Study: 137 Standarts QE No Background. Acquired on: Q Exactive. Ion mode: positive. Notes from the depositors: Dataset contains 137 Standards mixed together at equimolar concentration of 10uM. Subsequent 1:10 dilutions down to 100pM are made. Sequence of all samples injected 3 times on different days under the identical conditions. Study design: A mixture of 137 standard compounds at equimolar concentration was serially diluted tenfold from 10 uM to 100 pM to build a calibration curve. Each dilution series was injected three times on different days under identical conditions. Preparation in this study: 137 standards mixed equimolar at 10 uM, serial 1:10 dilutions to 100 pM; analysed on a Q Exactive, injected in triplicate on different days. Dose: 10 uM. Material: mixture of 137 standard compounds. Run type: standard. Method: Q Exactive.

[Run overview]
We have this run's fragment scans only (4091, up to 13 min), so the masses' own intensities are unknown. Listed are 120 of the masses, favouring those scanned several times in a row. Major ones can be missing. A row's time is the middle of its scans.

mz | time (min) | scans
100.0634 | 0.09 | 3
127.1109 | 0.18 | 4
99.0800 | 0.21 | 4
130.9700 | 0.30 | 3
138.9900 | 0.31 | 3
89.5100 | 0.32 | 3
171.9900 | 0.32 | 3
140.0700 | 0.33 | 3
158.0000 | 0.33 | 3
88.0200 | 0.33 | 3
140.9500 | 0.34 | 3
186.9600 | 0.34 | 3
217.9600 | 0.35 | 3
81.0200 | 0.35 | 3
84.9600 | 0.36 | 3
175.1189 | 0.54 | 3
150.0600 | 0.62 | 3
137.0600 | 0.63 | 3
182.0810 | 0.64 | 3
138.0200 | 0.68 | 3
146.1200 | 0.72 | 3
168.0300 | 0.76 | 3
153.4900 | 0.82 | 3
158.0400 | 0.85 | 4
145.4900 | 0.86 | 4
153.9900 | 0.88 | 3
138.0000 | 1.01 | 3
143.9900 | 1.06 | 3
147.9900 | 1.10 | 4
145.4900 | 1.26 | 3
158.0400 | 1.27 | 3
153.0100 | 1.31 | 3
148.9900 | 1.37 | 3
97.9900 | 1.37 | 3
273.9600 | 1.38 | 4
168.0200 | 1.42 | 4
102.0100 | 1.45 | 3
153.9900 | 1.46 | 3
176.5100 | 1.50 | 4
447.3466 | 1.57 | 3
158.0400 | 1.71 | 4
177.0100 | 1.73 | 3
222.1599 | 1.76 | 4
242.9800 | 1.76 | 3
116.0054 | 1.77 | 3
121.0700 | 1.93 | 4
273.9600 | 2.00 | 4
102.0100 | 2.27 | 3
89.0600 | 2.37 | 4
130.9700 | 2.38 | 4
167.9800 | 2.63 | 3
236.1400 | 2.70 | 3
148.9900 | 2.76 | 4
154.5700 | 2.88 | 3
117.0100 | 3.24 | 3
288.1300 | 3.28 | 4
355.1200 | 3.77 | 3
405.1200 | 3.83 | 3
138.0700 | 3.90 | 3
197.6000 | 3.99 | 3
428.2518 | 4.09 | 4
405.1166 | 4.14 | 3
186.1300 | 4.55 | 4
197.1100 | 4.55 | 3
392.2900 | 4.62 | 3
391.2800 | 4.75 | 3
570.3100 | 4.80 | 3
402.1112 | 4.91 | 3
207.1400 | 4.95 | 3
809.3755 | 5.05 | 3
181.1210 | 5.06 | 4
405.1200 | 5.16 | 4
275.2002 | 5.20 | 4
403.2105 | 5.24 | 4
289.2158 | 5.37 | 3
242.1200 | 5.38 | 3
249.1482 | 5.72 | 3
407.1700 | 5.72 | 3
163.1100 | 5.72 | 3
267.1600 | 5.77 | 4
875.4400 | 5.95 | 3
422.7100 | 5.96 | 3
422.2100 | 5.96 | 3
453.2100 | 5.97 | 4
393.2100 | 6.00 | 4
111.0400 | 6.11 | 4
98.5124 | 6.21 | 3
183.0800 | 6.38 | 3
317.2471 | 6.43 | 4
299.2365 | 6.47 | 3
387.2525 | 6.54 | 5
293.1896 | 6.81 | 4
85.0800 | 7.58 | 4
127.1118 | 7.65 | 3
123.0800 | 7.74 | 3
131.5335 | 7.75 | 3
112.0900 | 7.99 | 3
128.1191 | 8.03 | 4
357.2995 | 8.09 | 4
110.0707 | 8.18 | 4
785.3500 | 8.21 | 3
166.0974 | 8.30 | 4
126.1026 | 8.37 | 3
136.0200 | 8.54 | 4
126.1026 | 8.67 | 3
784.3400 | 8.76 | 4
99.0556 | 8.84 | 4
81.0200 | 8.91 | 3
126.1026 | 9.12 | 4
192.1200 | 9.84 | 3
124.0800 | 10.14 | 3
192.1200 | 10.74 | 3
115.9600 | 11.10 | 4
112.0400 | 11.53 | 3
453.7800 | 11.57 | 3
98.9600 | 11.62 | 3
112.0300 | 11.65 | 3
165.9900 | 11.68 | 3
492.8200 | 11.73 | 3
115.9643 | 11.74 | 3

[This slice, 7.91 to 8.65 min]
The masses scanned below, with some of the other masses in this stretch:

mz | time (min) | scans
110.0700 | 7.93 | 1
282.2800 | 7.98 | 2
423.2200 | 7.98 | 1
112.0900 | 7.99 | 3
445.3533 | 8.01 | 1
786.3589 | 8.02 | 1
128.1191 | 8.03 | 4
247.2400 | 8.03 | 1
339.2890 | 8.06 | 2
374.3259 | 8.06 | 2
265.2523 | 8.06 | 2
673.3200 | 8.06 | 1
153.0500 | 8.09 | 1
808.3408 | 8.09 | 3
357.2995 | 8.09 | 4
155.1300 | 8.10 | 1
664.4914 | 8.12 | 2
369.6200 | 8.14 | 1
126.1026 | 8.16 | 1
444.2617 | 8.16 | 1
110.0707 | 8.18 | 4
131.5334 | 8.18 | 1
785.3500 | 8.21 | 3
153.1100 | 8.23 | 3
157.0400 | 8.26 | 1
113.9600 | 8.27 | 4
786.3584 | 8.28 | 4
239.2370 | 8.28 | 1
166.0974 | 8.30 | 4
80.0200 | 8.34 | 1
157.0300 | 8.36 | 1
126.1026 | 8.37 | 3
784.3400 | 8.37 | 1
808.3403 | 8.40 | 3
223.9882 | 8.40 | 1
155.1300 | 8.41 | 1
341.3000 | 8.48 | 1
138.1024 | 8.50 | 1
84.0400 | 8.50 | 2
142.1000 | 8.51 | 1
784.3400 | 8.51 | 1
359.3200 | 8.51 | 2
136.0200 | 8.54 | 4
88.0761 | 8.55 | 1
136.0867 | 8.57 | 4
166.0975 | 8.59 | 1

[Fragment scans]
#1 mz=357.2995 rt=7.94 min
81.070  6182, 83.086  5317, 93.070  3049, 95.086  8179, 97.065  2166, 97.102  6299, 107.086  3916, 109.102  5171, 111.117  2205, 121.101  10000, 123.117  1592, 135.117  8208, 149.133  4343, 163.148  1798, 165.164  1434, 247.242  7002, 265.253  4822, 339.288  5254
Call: Lipid MG 18:1 (C21H40O4, [M+H]+), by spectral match.
Peaks: 339.288 C21H39O3+ | 265.253 C18H33O+ | 247.242 C18H31+ | 165.164 C12H21+ | 163.148 C12H19+ | 149.133 C11H17+ | 135.117 C10H15+ | 123.117 C9H15+ | 121.101 C9H13+ | 111.117 C8H15+ | 109.102 C8H13+ | 107.086 C8H11+ | 97.102 C7H13+ | 97.065 C6H9O+ | 95.086 C7H11+ | 93.070 C7H9+ | 83.086 C6H11+ | 81.070 C6H9+

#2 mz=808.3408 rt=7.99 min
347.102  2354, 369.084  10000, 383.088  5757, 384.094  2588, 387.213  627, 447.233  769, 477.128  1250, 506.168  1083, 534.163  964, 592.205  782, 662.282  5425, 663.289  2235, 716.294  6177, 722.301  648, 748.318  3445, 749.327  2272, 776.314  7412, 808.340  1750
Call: [M+Na]+, C43H51N3O11, O(C(C)=O)C1C(C)C(OC)C=COC2(C)Oc3c(C)c(O)c4c(O)c(c5c(nc6cc(C)ccn65)c4c3C2=O)NC(=O)C(C)=CC=CC(C)C(O)C(C)C(O)C1C, Rifaximin [level 2] No standard was run, so an isomer is possible.
Peaks: 808.340 precursor | 776.314 C42H47N3NaO10+ | 748.318 C41H47N3NaO9+ | 662.282 C37H41N3NaO7+ | 534.163 C29H25N3NaO6+ | 384.094 C20H15N3NaO4+ | 369.084 C20H14N2NaO4+ | 347.102 C20H15N2O4+

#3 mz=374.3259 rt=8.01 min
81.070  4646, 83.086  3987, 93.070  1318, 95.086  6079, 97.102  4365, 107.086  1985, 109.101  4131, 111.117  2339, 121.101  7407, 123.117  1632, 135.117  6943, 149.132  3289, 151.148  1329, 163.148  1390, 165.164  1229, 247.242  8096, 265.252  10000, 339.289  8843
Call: Appears at about the same time as scan 1, and together they fit one molecule, C21H40O4, as [M+H]+ there and [M+NH4]+ here. MG 18:1, C21H40O4, [M+NH4]+ (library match).
Peaks: 339.289 C21H39O3+ | 265.252 C18H33O+ | 247.242 C18H31+ | 165.164 C12H21+ | 163.148 C12H19+ | 151.148 C11H19+ | 149.132 C11H17+ | 135.117 C10H15+ | 123.117 C9H15+ | 121.101 C9H13+ | 111.117 C8H15+ | 109.101 C8H13+ | 107.086 C8H11+ | 97.102 C7H13+ | 95.086 C7H11+ | 93.070 C7H9+ | 83.086 C6H11+ | 81.070 C6H9+

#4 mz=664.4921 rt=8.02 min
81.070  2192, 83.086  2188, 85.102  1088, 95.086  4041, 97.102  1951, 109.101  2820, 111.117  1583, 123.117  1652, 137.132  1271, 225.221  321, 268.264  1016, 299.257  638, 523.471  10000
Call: phosphatidylethanolamine; PE 30:0; C35H70NO8P; [M+H]+. Only the total of carbons and double bonds is known.
Peaks: 523.471 C33H63O4+ | 299.257 C18H35O3+ | 268.264 C17H34NO+ | 137.132 C10H17+ | 123.117 C9H15+ | 111.117 C8H15+ | 109.101 C8H13+ | 97.102 C7H13+ | 95.086 C7H11+ | 85.102 C6H13+ | 83.086 C6H11+ | 81.070 C6H9+

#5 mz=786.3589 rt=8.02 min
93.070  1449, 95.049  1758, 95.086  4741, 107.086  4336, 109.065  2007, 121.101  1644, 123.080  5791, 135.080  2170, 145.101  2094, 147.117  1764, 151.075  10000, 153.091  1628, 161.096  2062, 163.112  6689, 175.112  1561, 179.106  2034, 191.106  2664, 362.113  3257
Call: Neutral formula C43H51N3O11 ([M+H]+); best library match Rifaximin, SMILES COC1C=COC2(C)Oc3c(C)c(O)c4c(O)c(c5c(nc6cc(C)ccn65)c4c3C2=O)NC(=O)C(C)=CC=CC(C)C(O)C(C)C(O)C(C)C(OC(C)=O)C1C.
Peaks: 362.113 C20H16N3O4+ | 191.106 C12H15O2+ | 179.106 C11H15O2+ | 175.112 C12H15O+ | 163.112 C11H15O+ | 161.096 C11H13O+ | 153.091 C9H13O2+ | 151.075 C9H11O2+ | 147.117 C11H15+ | 145.101 C11H13+ | 135.080 C9H11O+ | 123.080 C8H11O+ | 121.101 C9H13+ | 109.065 C7H9O+ | 107.086 C8H11+ | 95.086 C7H11+ | 95.049 C6H7O+ | 93.070 C7H9+

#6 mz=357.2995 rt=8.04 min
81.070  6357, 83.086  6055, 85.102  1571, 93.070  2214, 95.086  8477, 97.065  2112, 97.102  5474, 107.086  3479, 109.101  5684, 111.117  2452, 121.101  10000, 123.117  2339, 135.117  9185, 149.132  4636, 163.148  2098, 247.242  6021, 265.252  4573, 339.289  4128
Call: Lipid MG 18:1 (C21H40O4, [M+H]+), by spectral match. Double-bond position and branching are not determined.
Peaks: 339.289 C21H39O3+ | 265.252 C18H33O+ | 247.242 C18H31+ | 163.148 C12H19+ | 149.132 C11H17+ | 135.117 C10H15+ | 123.117 C9H15+ | 121.101 C9H13+ | 111.117 C8H15+ | 109.101 C8H13+ | 107.086 C8H11+ | 97.102 C7H13+ | 97.065 C6H9O+ | 95.086 C7H11+ | 93.070 C7H9+ | 85.102 C6H13+ | 83.086 C6H11+ | 81.070 C6H9+

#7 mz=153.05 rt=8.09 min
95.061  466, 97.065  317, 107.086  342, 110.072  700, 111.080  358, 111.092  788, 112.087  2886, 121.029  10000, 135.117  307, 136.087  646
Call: No confident match or formula.

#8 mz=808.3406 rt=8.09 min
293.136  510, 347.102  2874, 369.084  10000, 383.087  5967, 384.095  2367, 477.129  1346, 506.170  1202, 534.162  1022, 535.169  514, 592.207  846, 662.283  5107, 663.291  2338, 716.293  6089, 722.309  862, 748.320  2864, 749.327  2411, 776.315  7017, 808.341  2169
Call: C43H51N3O11, seen as [M+Na]+. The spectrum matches Rifaximin, COC1C=COC2(C)Oc3c(C)c(O)c4c(O)c(c5c(nc6cc(C)ccn65)c4c3C2=O)NC(=O)C(C)=CC=CC(C)C(O)C(C)C(O)C(C)C(OC(C)=O)C1C (MSI level 2).
Peaks: 808.341 precursor | 776.315 C42H47N3NaO10+ | 748.320 C41H47N3NaO9+ | 722.309 C41H44N3O9+ | 716.293 C40H43N3NaO8+ | 662.283 C37H41N3NaO7+ | 534.162 C29H25N3NaO6+ | 384.095 C20H15N3NaO4+ | 369.084 C20H14N2NaO4+ | 347.102 C20H15N2O4+

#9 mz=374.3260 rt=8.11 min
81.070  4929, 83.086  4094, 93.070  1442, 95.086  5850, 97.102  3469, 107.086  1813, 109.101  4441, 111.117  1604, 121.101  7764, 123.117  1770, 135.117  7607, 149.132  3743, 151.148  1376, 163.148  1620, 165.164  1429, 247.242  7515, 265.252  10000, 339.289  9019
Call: Appears at about the same time as scan 1, and together they fit one molecule, C21H40O4, as [M+H]+ there and [M+NH4]+ here. Lipid MG 18:1 (C21H40O4, [M+NH4]+), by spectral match.
Peaks: 339.289 C21H39O3+ | 265.252 C18H33O+ | 247.242 C18H31+ | 165.164 C12H21+ | 163.148 C12H19+ | 151.148 C11H19+ | 149.132 C11H17+ | 135.117 C10H15+ | 123.117 C9H15+ | 121.101 C9H13+ | 111.117 C8H15+ | 109.101 C8H13+ | 107.086 C8H11+ | 97.102 C7H13+ | 95.086 C7H11+ | 93.070 C7H9+ | 83.086 C6H11+ | 81.070 C6H9+

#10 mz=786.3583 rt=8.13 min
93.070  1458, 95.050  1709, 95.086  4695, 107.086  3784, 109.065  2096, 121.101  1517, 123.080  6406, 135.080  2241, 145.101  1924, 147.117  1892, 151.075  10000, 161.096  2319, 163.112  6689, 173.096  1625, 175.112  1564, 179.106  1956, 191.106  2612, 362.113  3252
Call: Rifaximin, C43H51N3O11, [M+H]+, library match (level 2). SMILES COC1C=COC2(C)Oc3c(C)c(O)c4c(O)c(c5c(nc6cc(C)ccn65)c4c3C2=O)NC(=O)C(C)=CC=CC(C)C(O)C(C)C(O)C(C)C(OC(C)=O)C1C Regioisomers cannot be ruled out by MS2.
Peaks: 362.113 C20H16N3O4+ | 191.106 C12H15O2+ | 179.106 C11H15O2+ | 175.112 C12H15O+ | 173.096 C12H13O+ | 163.112 C11H15O+ | 161.096 C11H13O+ | 151.075 C9H11O2+ | 147.117 C11H15+ | 145.101 C11H13+ | 135.080 C9H11O+ | 123.080 C8H11O+ | 121.101 C9H13+ | 109.065 C7H9O+ | 107.086 C8H11+ | 95.086 C7H11+ | 95.050 C6H7O+ | 93.070 C7H9+

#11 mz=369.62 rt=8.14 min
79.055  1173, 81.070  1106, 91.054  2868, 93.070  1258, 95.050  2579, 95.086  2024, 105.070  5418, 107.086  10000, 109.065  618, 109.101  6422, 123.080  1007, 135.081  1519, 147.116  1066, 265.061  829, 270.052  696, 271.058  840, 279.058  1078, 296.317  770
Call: Low-mass fragments fit 147.116 C11H15+, 135.081 C9H11O+, 109.101 C8H13+, 109.065 C7H9O+, 107.086 C8H11+, 105.070 C8H9+, 95.086 C7H11+, 95.050 C6H7O+, 93.070 C7H9+, 91.054 C7H7+, 81.070 C6H9+, 79.055 C6H7+. Possible markers: 91.054 (benzyl or tropylium).

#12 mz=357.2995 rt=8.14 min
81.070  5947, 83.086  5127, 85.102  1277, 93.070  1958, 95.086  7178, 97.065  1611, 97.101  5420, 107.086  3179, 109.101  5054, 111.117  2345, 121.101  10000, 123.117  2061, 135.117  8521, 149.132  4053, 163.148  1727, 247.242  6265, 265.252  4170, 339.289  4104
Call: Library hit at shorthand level: MG 18:1 | C21H40O4 | [M+H]+.
Peaks: 339.289 C21H39O3+ | 265.252 C18H33O+ | 247.242 C18H31+ | 163.148 C12H19+ | 149.132 C11H17+ | 135.117 C10H15+ | 123.117 C9H15+ | 121.101 C9H13+ | 111.117 C8H15+ | 109.101 C8H13+ | 107.086 C8H11+ | 97.101 C7H13+ | 97.065 C6H9O+ | 95.086 C7H11+ | 93.070 C7H9+ | 85.102 C6H13+ | 83.086 C6H11+ | 81.070 C6H9+

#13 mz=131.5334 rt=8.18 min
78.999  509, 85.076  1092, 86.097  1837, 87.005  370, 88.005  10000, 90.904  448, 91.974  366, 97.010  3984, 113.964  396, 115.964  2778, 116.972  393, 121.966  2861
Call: No confident match or formula.

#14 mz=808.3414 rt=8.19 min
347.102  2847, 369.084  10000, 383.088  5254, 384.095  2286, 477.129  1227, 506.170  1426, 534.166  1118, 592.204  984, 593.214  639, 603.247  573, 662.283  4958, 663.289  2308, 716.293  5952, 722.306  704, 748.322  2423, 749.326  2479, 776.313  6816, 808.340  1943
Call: [M+Na]+, C43H51N3O11, COC1C=COC2(C)Oc3c(C)c(O)c4c(O)c(c5c(nc6cc(C)ccn65)c4c3C2=O)NC(=O)C(C)=CC=CC(C)C(O)C(C)C(O)C(C)C(OC(C)=O)C1C, Rifaximin [level 2].
Peaks: 808.340 precursor | 776.313 C42H47N3NaO10+ | 749.326 C41H48N3NaO9+• | 662.283 C37H41N3NaO7+ | 384.095 C20H15N3NaO4+ | 369.084 C20H14N2NaO4+ | 347.102 C20H15N2O4+

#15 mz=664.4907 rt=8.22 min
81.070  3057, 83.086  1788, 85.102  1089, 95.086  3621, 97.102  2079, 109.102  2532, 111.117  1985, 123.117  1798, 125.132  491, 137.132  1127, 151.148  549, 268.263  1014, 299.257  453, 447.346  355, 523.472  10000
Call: [M+H]+ of PE 30:0, C35H70NO8P (rule-based lipid annotation). Only the total of carbons and double bonds is known.
Peaks: 523.472 C33H63O4+ | 299.257 C18H35O3+ | 268.263 C17H34NO+ | 151.148 C11H19+ | 137.132 C10H17+ | 125.132 C9H17+ | 123.117 C9H15+ | 111.117 C8H15+ | 109.102 C8H13+ | 97.102 C7H13+ | 95.086 C7H11+ | 85.102 C6H13+ | 83.086 C6H11+ | 81.070 C6H9+

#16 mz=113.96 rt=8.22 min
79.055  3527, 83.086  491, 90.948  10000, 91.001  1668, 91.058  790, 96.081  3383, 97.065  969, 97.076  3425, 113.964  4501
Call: No annotation.

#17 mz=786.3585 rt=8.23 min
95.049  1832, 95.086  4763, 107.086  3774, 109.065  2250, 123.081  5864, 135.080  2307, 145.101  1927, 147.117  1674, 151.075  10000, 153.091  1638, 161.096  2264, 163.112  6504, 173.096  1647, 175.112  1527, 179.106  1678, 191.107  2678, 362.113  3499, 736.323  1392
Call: Putatively Rifaximin (C43H51N3O11, [M+H]+): N1C(=O)C(C)=CC=CC(C)C(O)C(C)C(O)C(C)C(OC(C)=O)C(C)C(OC)C=COC2(C)Oc3c(C)c(O)c4c(O)c1c1c(nc5cc(C)ccn51)c4c3C2=O.
Peaks: 362.113 C20H16N3O4+ | 191.107 C12H15O2+ | 179.106 C11H15O2+ | 175.112 C12H15O+ | 173.096 C12H13O+ | 163.112 C11H15O+ | 161.096 C11H13O+ | 153.091 C9H13O2+ | 151.075 C9H11O2+ | 147.117 C11H15+ | 145.101 C11H13+ | 135.080 C9H11O+ | 123.081 C8H11O+ | 109.065 C7H9O+ | 107.086 C8H11+ | 95.086 C7H11+ | 95.049 C6H7O+

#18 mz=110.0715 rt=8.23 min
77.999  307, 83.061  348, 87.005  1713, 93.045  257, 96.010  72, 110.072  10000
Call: Low-mass fragments fit 93.045 C5H5N2+, 83.061 C4H7N2+.

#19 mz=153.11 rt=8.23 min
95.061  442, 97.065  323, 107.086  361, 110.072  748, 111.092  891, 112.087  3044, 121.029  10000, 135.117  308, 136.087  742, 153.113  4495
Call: Not annotated.

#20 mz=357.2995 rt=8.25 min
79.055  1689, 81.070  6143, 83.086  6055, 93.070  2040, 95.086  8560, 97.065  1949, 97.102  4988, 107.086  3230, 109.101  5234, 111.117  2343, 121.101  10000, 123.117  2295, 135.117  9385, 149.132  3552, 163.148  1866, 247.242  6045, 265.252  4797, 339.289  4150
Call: MG 18:1, C21H40O4, [M+H]+ (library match).
Peaks: 339.289 C21H39O3+ | 265.252 C18H33O+ | 247.242 C18H31+ | 163.148 C12H19+ | 149.132 C11H17+ | 135.117 C10H15+ | 123.117 C9H15+ | 121.101 C9H13+ | 111.117 C8H15+ | 109.101 C8H13+ | 107.086 C8H11+ | 97.102 C7H13+ | 97.065 C6H9O+ | 95.086 C7H11+ | 93.070 C7H9+ | 83.086 C6H11+ | 81.070 C6H9+ | 79.055 C6H7+

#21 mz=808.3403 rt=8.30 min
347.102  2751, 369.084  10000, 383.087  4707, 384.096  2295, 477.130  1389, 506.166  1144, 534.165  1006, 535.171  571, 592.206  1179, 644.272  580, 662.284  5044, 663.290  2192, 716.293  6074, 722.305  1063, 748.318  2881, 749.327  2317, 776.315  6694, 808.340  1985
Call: Putatively Rifaximin (C43H51N3O11, [M+Na]+): COC1C=COC2(C)Oc3c(C)c(O)c4c(O)c(c5c(nc6cc(C)ccn65)c4c3C2=O)NC(=O)C(C)=CC=CC(C)C(O)C(C)C(O)C(C)C(OC(C)=O)C1C A positional isomer or stereoisomer could give the same spectrum.
Peaks: 808.340 precursor | 776.315 C42H47N3NaO10+ | 748.318 C41H47N3NaO9+ | 716.293 C40H43N3NaO8+ | 662.284 C37H41N3NaO7+ | 384.096 C20H15N3NaO4+ | 369.084 C20H14N2NaO4+ | 347.102 C20H15N2O4+

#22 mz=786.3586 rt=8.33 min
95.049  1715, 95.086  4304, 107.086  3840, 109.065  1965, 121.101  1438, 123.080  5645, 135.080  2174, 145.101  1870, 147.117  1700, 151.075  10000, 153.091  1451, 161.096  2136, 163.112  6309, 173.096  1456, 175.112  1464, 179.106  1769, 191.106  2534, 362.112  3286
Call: Level 2: Rifaximin | C43H51N3O11 | [M+H]+ | OC1C(C)C=CC=C(C)C(=O)Nc2c(O)c3c(O)c(C)c4c(c3c3nc5cc(C)ccn5c23)C(=O)C(C)(OC=CC(OC)C(C)C(OC(C)=O)C(C)C(O)C1C)O4.
Peaks: 362.112 C20H16N3O4+ | 191.106 C12H15O2+ | 179.106 C11H15O2+ | 175.112 C12H15O+ | 173.096 C12H13O+ | 163.112 C11H15O+ | 161.096 C11H13O+ | 153.091 C9H13O2+ | 151.075 C9H11O2+ | 147.117 C11H15+ | 145.101 C11H13+ | 135.080 C9H11O+ | 123.080 C8H11O+ | 121.101 C9H13+ | 109.065 C7H9O+ | 107.086 C8H11+ | 95.086 C7H11+ | 95.049 C6H7O+

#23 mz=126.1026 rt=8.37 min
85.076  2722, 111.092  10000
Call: Low-mass fragments fit 111.092 C6H11N2+, 85.076 C4H9N2+.

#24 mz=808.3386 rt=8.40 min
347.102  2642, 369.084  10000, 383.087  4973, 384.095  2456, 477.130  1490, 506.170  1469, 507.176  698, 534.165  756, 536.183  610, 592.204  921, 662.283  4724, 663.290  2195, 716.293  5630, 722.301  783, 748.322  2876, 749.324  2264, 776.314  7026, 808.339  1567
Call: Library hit: Rifaximin; C43H51N3O11; [M+Na]+; c12c(O)c3c(O)c(C)c4c(c3c3nc5cc(C)ccn5c13)C(=O)C(C)(OC=CC(OC)C(C)C(OC(C)=O)C(C)C(O)C(C)C(O)C(C)C=CC=C(C)C(=O)N2)O4.
Peaks: 808.339 precursor | 776.314 C42H47N3NaO10+ | 749.324 C41H48N3NaO9+• | 662.283 C37H41N3NaO7+ | 384.095 C20H15N3NaO4+ | 369.084 C20H14N2NaO4+

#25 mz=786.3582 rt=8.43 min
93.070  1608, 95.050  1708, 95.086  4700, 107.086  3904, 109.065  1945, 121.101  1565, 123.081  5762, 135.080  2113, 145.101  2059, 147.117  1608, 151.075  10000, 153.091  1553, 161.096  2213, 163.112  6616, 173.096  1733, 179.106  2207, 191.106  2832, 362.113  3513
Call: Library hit: Rifaximin; C43H51N3O11; [M+H]+; COC1C=COC2(C)Oc3c(C)c(O)c4c(O)c(c5c(nc6cc(C)ccn65)c4c3C2=O)NC(=O)C(C)=CC=CC(C)C(O)C(C)C(O)C(C)C(OC(C)=O)C1C.
Peaks: 362.113 C20H16N3O4+ | 191.106 C12H15O2+ | 179.106 C11H15O2+ | 173.096 C12H13O+ | 163.112 C11H15O+ | 161.096 C11H13O+ | 153.091 C9H13O2+ | 151.075 C9H11O2+ | 147.117 C11H15+ | 145.101 C11H13+ | 135.080 C9H11O+ | 123.081 C8H11O+ | 121.101 C9H13+ | 109.065 C7H9O+ | 107.086 C8H11+ | 95.086 C7H11+ | 95.050 C6H7O+ | 93.070 C7H9+

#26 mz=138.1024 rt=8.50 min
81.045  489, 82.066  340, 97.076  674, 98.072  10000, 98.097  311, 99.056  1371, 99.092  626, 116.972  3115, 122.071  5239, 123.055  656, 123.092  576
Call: Low-mass fragments fit 123.092 C7H11N2+, 122.071 C6H8N3+, 99.092 C5H11N2+, 97.076 C5H9N2+.

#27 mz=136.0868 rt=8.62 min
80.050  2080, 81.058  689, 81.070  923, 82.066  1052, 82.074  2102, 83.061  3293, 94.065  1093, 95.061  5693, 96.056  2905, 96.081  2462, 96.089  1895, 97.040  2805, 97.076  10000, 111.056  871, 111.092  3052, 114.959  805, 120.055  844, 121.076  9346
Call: Low-mass fragments fit 121.076 C7H9N2+, 120.055 C6H6N3+, 97.076 C5H9N2+, 95.061 C5H7N2+, 94.065 C6H8N+, 83.061 C4H7N2+, 82.066 C5H8N+, 81.070 C6H9+, 80.050 C5H6N+.

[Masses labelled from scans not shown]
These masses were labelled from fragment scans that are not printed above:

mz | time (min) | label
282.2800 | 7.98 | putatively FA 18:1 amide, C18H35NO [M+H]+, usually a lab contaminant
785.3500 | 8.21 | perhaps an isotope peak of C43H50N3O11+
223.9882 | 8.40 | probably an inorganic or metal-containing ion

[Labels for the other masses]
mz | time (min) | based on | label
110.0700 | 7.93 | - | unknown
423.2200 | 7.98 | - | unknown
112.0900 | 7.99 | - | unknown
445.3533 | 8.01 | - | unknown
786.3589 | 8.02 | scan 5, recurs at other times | putatively Rifaximin, C43H51N3O11 [M+H]+ (perhaps background, or a peak's tail)
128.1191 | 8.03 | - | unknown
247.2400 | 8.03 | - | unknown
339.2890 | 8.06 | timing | probably [M+H-H2O]+ of the molecule that gives 357.2995 (putatively MG 18:1)
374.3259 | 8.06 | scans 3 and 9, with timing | probably [M+NH4]+ of the molecule that gives 357.2995 (putatively MG 18:1)
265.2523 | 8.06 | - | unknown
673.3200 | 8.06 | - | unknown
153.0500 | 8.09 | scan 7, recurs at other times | unknown (perhaps background, or a peak's tail)
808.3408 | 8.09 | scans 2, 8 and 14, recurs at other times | putatively Rifaximin, C43H51N3O11 [M+Na]+ (perhaps background, or a peak's tail)
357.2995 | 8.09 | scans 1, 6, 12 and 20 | putatively MG 18:1, C21H40O4 [M+H]+
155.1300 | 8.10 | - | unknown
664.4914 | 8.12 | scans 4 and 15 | PE 30:0, C35H70NO8P [M+H]+
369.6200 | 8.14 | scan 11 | unknown
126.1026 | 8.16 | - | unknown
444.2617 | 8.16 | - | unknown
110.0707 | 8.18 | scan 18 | unknown
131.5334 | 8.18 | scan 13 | unknown
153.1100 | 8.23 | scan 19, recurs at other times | unknown (perhaps background, or a peak's tail)
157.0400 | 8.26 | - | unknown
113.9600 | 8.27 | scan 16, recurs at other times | unknown (perhaps background, or a peak's tail)
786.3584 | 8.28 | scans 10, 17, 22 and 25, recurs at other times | putatively Rifaximin, C43H51N3O11 [M+H]+ (perhaps background, or a peak's tail)
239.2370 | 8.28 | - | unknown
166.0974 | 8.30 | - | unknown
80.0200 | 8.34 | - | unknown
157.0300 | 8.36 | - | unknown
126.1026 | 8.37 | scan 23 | unknown
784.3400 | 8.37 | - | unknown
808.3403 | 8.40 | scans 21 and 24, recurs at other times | putatively Rifaximin, C43H51N3O11 [M+Na]+ (perhaps background, or a peak's tail)
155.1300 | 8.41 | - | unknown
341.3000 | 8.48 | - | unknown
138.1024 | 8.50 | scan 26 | unknown
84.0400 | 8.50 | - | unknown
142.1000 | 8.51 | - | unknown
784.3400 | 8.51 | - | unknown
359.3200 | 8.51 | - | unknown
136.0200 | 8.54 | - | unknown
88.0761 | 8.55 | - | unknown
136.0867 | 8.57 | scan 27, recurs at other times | unknown (perhaps background, or a peak's tail)
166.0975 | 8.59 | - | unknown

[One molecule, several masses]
- At 8.09 min, 3 masses probably come from one molecule, putatively MG 18:1 (C21H40O4): 357.2995 [M+H]+, 374.3259 [M+NH4]+ and 339.2890 [M+H-H2O]+.